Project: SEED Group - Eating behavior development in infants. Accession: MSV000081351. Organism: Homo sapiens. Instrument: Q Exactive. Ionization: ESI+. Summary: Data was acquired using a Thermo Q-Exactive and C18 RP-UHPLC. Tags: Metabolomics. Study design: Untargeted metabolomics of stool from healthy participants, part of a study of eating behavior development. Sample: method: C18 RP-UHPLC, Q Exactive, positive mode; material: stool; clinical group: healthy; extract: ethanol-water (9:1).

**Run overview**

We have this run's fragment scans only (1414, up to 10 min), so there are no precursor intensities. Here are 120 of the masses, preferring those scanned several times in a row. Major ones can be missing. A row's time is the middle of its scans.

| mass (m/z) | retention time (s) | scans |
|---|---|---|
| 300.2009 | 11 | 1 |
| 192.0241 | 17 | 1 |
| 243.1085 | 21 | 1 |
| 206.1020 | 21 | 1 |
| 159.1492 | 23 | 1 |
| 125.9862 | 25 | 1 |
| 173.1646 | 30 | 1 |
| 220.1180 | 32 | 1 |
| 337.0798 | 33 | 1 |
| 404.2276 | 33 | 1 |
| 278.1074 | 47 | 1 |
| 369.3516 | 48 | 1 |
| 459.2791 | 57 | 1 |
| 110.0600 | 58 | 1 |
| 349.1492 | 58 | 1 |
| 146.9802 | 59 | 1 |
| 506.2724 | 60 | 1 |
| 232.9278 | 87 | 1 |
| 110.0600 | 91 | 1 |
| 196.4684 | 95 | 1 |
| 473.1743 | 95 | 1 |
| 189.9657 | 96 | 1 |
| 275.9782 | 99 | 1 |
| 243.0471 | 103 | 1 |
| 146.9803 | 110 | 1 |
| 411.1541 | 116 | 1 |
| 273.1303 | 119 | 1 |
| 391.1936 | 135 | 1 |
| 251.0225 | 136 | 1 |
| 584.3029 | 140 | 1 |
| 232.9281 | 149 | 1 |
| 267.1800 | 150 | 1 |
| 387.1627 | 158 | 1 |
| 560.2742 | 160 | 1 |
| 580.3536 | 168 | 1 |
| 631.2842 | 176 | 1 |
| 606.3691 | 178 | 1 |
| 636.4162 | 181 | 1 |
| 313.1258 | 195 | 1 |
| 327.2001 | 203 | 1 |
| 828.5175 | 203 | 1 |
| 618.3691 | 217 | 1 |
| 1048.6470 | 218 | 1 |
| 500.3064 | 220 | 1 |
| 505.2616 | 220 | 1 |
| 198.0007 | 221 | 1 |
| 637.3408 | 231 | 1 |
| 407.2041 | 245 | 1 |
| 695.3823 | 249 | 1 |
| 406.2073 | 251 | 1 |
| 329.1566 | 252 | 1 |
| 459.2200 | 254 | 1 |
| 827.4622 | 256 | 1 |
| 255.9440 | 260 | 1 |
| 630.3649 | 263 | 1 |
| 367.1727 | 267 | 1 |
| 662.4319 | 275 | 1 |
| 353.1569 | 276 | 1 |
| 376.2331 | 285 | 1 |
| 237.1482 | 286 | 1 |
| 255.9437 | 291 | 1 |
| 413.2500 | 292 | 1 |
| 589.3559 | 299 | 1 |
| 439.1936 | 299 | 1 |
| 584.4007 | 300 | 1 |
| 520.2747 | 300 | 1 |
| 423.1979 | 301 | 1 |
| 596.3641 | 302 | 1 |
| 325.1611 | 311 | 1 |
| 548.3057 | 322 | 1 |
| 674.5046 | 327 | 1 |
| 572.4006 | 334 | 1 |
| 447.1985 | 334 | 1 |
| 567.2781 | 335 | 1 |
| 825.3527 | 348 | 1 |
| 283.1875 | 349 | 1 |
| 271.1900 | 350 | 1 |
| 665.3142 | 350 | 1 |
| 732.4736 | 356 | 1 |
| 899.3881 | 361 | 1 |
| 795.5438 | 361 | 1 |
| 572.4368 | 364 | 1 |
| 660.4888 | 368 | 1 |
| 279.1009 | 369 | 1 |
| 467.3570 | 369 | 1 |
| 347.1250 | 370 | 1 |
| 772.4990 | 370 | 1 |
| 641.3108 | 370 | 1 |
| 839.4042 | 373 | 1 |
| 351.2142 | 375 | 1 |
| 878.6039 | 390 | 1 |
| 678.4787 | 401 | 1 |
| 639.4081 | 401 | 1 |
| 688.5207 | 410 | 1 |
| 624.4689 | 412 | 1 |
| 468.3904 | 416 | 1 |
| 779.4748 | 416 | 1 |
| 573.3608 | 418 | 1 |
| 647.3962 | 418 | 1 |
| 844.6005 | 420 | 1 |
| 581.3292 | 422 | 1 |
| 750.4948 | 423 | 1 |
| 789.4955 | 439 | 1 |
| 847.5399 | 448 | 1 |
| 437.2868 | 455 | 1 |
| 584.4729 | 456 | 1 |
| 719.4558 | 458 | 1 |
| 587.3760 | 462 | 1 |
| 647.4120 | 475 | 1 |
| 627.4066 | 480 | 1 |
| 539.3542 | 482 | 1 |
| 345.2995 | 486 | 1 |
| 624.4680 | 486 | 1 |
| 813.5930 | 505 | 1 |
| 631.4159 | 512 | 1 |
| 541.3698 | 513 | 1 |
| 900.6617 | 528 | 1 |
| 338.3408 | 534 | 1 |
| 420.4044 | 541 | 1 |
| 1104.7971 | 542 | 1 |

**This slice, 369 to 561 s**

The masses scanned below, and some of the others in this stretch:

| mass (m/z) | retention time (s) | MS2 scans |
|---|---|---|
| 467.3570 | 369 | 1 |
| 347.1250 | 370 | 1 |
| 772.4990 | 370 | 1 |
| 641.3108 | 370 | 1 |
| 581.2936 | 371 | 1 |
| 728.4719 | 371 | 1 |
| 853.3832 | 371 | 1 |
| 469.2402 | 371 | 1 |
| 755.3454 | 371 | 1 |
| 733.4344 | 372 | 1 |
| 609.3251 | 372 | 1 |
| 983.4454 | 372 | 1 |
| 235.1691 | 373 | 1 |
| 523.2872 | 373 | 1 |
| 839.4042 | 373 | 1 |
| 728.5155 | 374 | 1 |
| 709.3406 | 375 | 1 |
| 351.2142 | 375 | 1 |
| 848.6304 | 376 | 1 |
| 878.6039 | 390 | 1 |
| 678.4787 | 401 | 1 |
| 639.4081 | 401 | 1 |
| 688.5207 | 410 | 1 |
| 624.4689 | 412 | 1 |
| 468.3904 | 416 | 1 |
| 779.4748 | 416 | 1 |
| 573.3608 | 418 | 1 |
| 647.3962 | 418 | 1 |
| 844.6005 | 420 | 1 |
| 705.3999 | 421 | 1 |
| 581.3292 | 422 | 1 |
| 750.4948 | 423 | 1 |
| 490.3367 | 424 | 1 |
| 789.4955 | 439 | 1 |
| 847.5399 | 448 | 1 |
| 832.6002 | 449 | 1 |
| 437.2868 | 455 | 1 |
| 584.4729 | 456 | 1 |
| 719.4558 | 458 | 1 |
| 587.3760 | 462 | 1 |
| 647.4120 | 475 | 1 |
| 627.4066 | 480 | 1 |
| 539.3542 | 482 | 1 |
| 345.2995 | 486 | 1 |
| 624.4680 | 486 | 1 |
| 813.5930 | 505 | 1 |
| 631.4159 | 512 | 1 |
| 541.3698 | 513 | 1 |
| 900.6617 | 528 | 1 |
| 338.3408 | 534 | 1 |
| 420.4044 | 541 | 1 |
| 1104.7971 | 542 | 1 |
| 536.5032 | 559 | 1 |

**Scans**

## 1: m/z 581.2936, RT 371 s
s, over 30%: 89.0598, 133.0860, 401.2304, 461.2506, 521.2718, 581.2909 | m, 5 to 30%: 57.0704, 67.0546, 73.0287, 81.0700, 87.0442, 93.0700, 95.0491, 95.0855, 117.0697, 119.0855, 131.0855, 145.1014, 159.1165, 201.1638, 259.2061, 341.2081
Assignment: Ion formula probably C28H46NaO11+. Another ion of the same compound would help confirm this.
Assigned peaks: 57.0704 C4H9+ | 67.0546 C5H7+ | 73.0287 C3H5O2+ | 81.0700 C6H9+ | 87.0442 C4H7O2+ | 89.0598 C4H9O2+ | 93.0700 C7H9+ | 95.0491 C6H7O+ | 95.0855 C7H11+ | 117.0697 C9H9+ | 119.0855 C9H11+ | 131.0855 C10H11+ | 145.1014 C11H13+ | 159.1165 C12H15+ | 201.1638 C15H21+ | 259.2061 C18H27O+ | 341.2081 C20H30NaO3+ | 401.2304 C22H34NaO5+ | 461.2506 C24H38NaO7+ | 521.2718 C26H42NaO9+ loss of C2H4O2 | 581.2909 C28H46NaO11+ (precursor)

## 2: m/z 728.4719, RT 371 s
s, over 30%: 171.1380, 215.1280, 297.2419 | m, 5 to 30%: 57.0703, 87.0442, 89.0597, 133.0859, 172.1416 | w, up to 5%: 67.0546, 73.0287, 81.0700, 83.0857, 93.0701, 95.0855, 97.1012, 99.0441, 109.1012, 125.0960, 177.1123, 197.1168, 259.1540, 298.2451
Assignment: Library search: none. Candidate ion formulas, none certain: C42H66NO9+ 0.49; C35H71NO12P+ 0.12. By mass alone: 171.1380 C10H19O2+, 89.0597 C4H9O2+, 87.0442 C4H7O2+, 57.0703 C4H9+.

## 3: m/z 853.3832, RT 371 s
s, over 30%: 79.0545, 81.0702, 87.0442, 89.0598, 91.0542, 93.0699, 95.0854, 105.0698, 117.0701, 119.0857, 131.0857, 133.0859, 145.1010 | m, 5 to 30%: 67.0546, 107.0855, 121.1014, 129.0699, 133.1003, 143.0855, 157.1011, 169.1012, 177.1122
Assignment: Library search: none. No formula scored well. By mass alone: 169.1012 C13H13+, 157.1011 C12H13+, 145.1010 C11H13+, 143.0855 C11H11+, 131.0857 C10H11+, 129.0699 C10H9+, 121.1014 C9H13+, 119.0857 C9H11+, 117.0701 C9H9+, 107.0855 C8H11+, 105.0698 C8H9+, 95.0854 C7H11+, 93.0699 C7H9+, 91.0542 C7H7+, 89.0598 C4H9O2+, 87.0442 C4H7O2+, 81.0702 C6H9+, 79.0545 C6H7+, 67.0546 C5H7+.

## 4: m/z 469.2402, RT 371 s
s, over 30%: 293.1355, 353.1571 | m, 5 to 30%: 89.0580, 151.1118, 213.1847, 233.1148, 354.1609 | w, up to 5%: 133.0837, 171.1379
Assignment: C22H38NaO9+; most likely C22H38O9 as [M+Na]+. No structure assigned.
Assigned peaks: 151.1118 C10H15O+ | 213.1847 C13H25O2+ | 233.1148 C12H18NaO3+ | 293.1355 C14H22NaO5+ | 353.1571 C16H26NaO7+

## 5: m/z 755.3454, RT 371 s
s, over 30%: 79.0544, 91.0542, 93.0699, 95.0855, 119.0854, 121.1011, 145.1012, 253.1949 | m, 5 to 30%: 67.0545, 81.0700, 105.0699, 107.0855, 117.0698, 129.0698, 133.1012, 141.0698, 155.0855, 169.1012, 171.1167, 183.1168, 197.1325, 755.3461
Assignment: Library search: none. Candidate ion formulas, none certain: C37H55O16+ 0.19. By mass alone: 171.1167 C13H15+, 169.1012 C13H13+, 155.0855 C12H11+, 145.1012 C11H13+, 141.0698 C11H9+, 129.0698 C10H9+, 121.1011 C9H13+, 119.0854 C9H11+, 117.0698 C9H9+, 107.0855 C8H11+, 105.0699 C8H9+, 95.0855 C7H11+, 93.0699 C7H9+, 91.0542 C7H7+, 81.0700 C6H9+, 79.0544 C6H7+, 67.0545 C5H7+.

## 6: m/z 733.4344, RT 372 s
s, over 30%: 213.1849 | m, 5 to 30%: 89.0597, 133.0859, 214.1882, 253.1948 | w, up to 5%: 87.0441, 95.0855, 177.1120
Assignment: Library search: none. Candidate ion formulas, none certain: C37H65O14+ 0.09. By mass alone: 89.0597 C4H9O2+.

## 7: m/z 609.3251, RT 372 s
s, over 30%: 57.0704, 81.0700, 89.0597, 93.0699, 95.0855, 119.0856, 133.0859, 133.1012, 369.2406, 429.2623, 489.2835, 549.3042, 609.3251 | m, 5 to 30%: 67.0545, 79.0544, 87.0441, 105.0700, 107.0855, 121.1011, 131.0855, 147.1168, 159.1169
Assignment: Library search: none. Candidate ion formulas, none certain: C32H49O11+ 0.19; C30H50NaO11+ 0.12. Mass differences fit C2H4O2 to 549.3042, C6H12O6 to 429.2623. By mass alone: 159.1169 C12H15+, 147.1168 C11H15+, 131.0855 C10H11+, 121.1011 C9H13+, 119.0856 C9H11+, 107.0855 C8H11+, 105.0700 C8H9+, 95.0855 C7H11+, 93.0699 C7H9+, 89.0597 C4H9O2+, 87.0441 C4H7O2+, 81.0700 C6H9+, 79.0544 C6H7+, 67.0545 C5H7+, 57.0704 C4H9+.

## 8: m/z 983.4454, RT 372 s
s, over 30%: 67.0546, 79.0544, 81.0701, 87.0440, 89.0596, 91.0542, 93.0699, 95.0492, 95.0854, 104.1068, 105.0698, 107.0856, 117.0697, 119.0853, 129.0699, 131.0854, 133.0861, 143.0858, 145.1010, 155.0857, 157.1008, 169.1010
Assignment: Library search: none. No formula scored well. By mass alone: 169.1010 C13H13+, 157.1008 C12H13+, 155.0857 C12H11+, 145.1010 C11H13+, 143.0858 C11H11+, 131.0854 C10H11+, 129.0699 C10H9+, 119.0853 C9H11+, 117.0697 C9H9+, 107.0856 C8H11+, 105.0698 C8H9+, 104.1068 C5H14NO+, 95.0854 C7H11+, 95.0492 C6H7O+, 93.0699 C7H9+, 91.0542 C7H7+, 89.0596 C4H9O2+, 87.0440 C4H7O2+, 81.0701 C6H9+, 79.0544 C6H7+, 67.0546 C5H7+.

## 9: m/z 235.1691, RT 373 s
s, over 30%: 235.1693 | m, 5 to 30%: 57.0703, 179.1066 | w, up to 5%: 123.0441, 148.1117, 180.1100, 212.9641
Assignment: [M+H]+ of C15H22O2, probably 3,5-Ditert-butyl-4-hydroxybenzaldehyde, CC(C)(C)c1cc(C=O)cc(C(C)(C)C)c1O.
Assigned peaks: 57.0703 C4H9+ | 123.0441 C7H7O2+ | 179.1066 C11H15O2+ loss of C4H8 | 235.1693 C15H23O2+ (precursor)
Candidates for C15H22O2 [M+H]+, with the chance of each: 3,5-Ditert-butyl-4-hydroxybenzaldehyde, CC(C)(C)c1cc(C=O)cc(C(C)(C)C)c1O (0.88) | 3,5-Di-tert-butylsalicylaldehyde, CC(C)(C)c1cc(C=O)c(O)c(C(C)(C)C)c1 (0.06) | other (0.06)

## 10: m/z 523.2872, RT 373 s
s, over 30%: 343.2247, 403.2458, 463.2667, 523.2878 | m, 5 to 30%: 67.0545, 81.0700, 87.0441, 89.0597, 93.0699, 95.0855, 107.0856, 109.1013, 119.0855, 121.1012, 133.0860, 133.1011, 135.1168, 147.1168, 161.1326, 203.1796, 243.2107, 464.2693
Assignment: C26H44NaO9+; most likely C26H44O9 as [M+Na]+. No structure assigned.
Assigned peaks: 67.0545 C5H7+ | 81.0700 C6H9+ | 87.0441 C4H7O2+ | 89.0597 C4H9O2+ | 93.0699 C7H9+ | 95.0855 C7H11+ | 107.0856 C8H11+ | 109.1013 C8H13+ | 119.0855 C9H11+ | 121.1012 C9H13+ | 135.1168 C10H15+ | 147.1168 C11H15+ | 161.1326 C12H17+ | 203.1796 C15H23+ | 243.2107 C18H27+ | 343.2247 C20H32NaO3+ | 403.2458 C22H36NaO5+ | 463.2667 C24H40NaO7+ loss of C2H4O2 | 523.2878 C26H44NaO9+ (precursor)

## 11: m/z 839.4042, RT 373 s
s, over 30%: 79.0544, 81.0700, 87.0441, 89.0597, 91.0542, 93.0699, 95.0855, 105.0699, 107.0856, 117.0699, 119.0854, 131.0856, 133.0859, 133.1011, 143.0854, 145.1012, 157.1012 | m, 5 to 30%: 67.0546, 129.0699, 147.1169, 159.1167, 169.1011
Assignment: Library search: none. No formula scored well. By mass alone: 169.1011 C13H13+, 159.1167 C12H15+, 157.1012 C12H13+, 147.1169 C11H15+, 145.1012 C11H13+, 143.0854 C11H11+, 131.0856 C10H11+, 129.0699 C10H9+, 119.0854 C9H11+, 117.0699 C9H9+, 107.0856 C8H11+, 105.0699 C8H9+, 95.0855 C7H11+, 93.0699 C7H9+, 91.0542 C7H7+, 89.0597 C4H9O2+, 87.0441 C4H7O2+, 81.0700 C6H9+, 79.0544 C6H7+, 67.0546 C5H7+.

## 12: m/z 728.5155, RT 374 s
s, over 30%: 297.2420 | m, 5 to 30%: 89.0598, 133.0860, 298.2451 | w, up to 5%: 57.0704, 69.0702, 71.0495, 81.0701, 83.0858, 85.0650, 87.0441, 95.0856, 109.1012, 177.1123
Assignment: C36H74NO13+; most likely C36H70O13 as [M+NH4]+. No structure assigned.
Assigned peaks: 87.0441 C4H7O2+ | 89.0598 C4H9O2+ | 297.2420 C18H33O3+
Candidates for C36H70O13 [M+NH4]+, with the chance of each: O=CCCCCCCCCCCCCCCC(=O)OCCOCCOCCOCCOCCOCCOCCOCCOCCOCCO (in silico) (0.08) | O=C(O)CCCCCCCCCCCCCCCCC(=O)OCCOCCOCCOCCOCCOCCOCCOCCOCCO (in silico) (0.03) | other (0.89)

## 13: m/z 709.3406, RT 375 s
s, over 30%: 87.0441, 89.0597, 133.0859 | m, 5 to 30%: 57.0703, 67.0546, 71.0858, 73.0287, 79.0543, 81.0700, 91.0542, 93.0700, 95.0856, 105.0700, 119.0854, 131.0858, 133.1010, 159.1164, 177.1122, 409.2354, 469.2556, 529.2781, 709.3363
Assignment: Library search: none. Candidate ion formulas, none certain: C29H58O17P+ 0.24; C34H54NaO14+ 0.10. Mass differences fit C6H12O6 to 529.2781. By mass alone: 159.1164 C12H15+, 131.0858 C10H11+, 119.0854 C9H11+, 105.0700 C8H9+, 95.0856 C7H11+, 93.0700 C7H9+, 91.0542 C7H7+, 89.0597 C4H9O2+, 87.0441 C4H7O2+, 81.0700 C6H9+, 79.0543 C6H7+, 73.0287 C3H5O2+, 71.0858 C5H11+, 67.0546 C5H7+, 57.0703 C4H9+.

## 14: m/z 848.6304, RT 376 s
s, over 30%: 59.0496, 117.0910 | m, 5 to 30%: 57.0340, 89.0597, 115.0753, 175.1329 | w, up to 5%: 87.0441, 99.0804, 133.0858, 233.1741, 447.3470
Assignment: [M+NH4]+ of C42H86O15, probably CC(O)COC(C)COC(C)COC(C)COC(C)COC(C)COC(C)COC(C)COC(C)COC(C)COC(C)COC(C)COC(C)COC(C)CO. Likely class: Organooxygen compounds.
Assigned peaks: 57.0340 C3H5O+ | 59.0496 C3H7O+ | 89.0597 C4H9O2+ | 115.0753 C6H11O2+ | 117.0910 C6H13O2+ | 175.1329 C9H19O3+
Candidates for C42H86O15 [M+NH4]+, with the chance of each: CC(O)COC(C)COC(C)COC(C)COC(C)COC(C)COC(C)COC(C)COC(C)COC(C)COC(C)COC(C)COC(C)COC(C)CO (0.78) | other (0.22)

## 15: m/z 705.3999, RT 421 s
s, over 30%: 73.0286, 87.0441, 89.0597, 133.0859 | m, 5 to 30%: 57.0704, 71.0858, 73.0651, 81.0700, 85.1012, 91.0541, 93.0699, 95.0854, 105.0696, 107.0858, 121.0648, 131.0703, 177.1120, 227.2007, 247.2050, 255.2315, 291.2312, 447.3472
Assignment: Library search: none. Candidate ion formulas, none certain: C42H57O9+ 0.66. The first would be C42H56O9 as [M+H]+. Under C42H57O9+: assigned product ions: 447.3472 C28H47O4+, 291.2312 C19H31O2+, 255.2315 C16H31O2+, 247.2050 C17H27O+, 227.2007 C14H27O2+, 131.0703 C6H11O3+, 121.0648 C8H9O+, 107.0858 C8H11+, 105.0696 C8H9+, 95.0854 C7H11+, 93.0699 C7H9+, 91.0541 C7H7+, 87.0441 C4H7O2+, 85.1012 C6H13+, 81.0700 C6H9+, 73.0651 C4H9O+, 73.0286 C3H5O2+, 71.0858 C5H11+, 57.0704 C4H9+.

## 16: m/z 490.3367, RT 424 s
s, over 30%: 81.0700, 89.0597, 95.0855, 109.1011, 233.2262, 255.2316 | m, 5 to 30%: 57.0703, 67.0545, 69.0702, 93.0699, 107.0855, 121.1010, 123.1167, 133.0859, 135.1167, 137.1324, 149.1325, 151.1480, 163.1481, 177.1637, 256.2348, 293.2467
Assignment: C25H48NO8+; most likely C25H44O8 as [M+NH4]+. No structure assigned.
Assigned peaks: 57.0703 C4H9+ | 67.0545 C5H7+ | 69.0702 C5H9+ | 81.0700 C6H9+ | 89.0597 C4H9O2+ | 93.0699 C7H9+ | 95.0855 C7H11+ | 107.0855 C8H11+ | 109.1011 C8H13+ | 121.1010 C9H13+ | 123.1167 C9H15+ | 135.1167 C10H15+ | 137.1324 C10H17+ | 149.1325 C11H17+ | 151.1480 C11H19+ | 163.1481 C12H19+ | 177.1637 C13H21+ | 233.2262 C17H29+ | 255.2316 C16H31O2+ | 293.2467 C19H33O2+

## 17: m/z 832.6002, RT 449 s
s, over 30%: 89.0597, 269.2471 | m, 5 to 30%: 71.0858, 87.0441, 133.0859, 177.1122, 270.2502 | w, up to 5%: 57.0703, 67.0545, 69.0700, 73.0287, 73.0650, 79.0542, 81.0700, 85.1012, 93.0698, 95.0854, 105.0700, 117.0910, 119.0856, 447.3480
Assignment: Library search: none. No formula scored well. By mass alone: 89.0597 C4H9O2+, 87.0441 C4H7O2+, 71.0858 C5H11+.

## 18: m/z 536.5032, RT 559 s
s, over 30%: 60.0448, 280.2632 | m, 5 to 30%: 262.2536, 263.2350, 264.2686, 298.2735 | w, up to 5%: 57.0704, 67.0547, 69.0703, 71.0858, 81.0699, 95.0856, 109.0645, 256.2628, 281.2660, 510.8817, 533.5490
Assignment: Composition C34H66NO3+; not identified further.
Assigned peaks: 60.0448 C2H6NO+ | 262.2536 C18H32N+ | 264.2686 C18H34N+ | 280.2632 C18H34NO+ | 298.2735 C18H36NO2+

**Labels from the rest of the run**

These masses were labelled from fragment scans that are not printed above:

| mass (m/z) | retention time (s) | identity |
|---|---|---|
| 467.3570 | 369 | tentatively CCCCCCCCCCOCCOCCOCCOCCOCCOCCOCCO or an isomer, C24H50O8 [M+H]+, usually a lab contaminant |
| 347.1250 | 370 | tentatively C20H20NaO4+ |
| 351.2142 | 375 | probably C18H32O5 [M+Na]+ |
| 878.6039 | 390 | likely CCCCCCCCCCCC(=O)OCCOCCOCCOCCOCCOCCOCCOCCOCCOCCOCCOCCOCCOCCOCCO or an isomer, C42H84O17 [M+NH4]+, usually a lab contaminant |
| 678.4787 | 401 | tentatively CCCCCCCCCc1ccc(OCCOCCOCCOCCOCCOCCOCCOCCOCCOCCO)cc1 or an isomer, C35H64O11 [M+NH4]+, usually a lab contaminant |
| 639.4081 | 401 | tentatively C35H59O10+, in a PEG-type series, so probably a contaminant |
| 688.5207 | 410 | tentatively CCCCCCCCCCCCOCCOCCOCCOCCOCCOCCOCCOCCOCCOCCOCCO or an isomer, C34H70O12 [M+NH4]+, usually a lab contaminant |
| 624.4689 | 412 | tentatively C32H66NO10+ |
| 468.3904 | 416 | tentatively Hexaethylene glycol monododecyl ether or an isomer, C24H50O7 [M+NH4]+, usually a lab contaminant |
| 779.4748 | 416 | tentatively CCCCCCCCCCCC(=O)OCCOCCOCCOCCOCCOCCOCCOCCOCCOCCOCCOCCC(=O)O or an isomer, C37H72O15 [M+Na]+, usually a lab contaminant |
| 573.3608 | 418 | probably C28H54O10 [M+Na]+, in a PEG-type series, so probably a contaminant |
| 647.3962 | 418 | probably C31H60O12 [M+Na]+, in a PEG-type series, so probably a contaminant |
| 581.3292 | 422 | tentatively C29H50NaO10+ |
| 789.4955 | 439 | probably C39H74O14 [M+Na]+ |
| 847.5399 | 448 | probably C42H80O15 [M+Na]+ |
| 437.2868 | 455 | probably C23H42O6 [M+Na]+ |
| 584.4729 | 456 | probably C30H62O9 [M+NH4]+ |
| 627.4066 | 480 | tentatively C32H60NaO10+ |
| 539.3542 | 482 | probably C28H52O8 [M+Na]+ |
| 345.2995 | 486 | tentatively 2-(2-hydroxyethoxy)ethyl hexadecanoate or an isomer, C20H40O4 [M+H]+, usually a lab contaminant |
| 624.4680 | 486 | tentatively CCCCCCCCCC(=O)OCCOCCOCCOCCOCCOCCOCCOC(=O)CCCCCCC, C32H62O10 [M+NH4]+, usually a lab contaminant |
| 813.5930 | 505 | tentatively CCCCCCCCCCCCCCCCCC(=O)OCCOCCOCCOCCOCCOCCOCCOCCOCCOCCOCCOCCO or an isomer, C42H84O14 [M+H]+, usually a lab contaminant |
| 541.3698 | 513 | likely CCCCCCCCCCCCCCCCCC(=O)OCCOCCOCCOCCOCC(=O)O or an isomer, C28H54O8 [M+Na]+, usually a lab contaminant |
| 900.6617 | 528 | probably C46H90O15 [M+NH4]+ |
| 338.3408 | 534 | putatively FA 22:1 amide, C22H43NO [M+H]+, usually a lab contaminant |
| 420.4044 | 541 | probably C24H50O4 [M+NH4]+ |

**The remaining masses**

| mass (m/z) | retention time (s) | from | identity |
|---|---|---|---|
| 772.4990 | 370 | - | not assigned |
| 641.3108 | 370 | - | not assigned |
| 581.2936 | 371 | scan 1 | tentatively C28H46NaO11+ |
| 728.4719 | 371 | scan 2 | not assigned |
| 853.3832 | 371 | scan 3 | not assigned |
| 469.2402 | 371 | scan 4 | probably C22H38O9 [M+Na]+ |
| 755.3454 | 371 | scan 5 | not assigned |
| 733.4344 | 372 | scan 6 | not assigned |
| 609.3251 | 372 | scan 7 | not assigned |
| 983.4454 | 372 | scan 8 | not assigned |
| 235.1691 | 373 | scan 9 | likely 3,5-Ditert-butyl-4-hydroxybenzaldehyde, C15H22O2 [M+H]+, usually a lab contaminant |
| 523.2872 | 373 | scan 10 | probably C26H44O9 [M+Na]+ |
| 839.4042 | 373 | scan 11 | not assigned |
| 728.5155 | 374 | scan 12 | probably C36H70O13 [M+NH4]+ |
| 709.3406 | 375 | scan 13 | not assigned |
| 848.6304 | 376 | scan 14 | likely CC(O)COC(C)COC(C)COC(C)COC(C)COC(C)COC(C)COC(C)COC(C)COC(C)COC(C)COC(C)COC(C)COC(C)CO, C42H86O15 [M+NH4]+, usually a lab contaminant |
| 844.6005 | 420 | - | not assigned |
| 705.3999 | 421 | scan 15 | not assigned |
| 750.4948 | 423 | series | probably an ethoxylated polymer, one of a series 44.026 Da apart in neutral mass |
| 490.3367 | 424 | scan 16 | probably C25H44O8 [M+NH4]+ |
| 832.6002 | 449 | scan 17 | not assigned |
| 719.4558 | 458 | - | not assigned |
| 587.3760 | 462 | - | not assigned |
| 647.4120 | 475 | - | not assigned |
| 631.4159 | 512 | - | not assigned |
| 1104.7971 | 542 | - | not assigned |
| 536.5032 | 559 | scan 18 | C34H66NO3+ |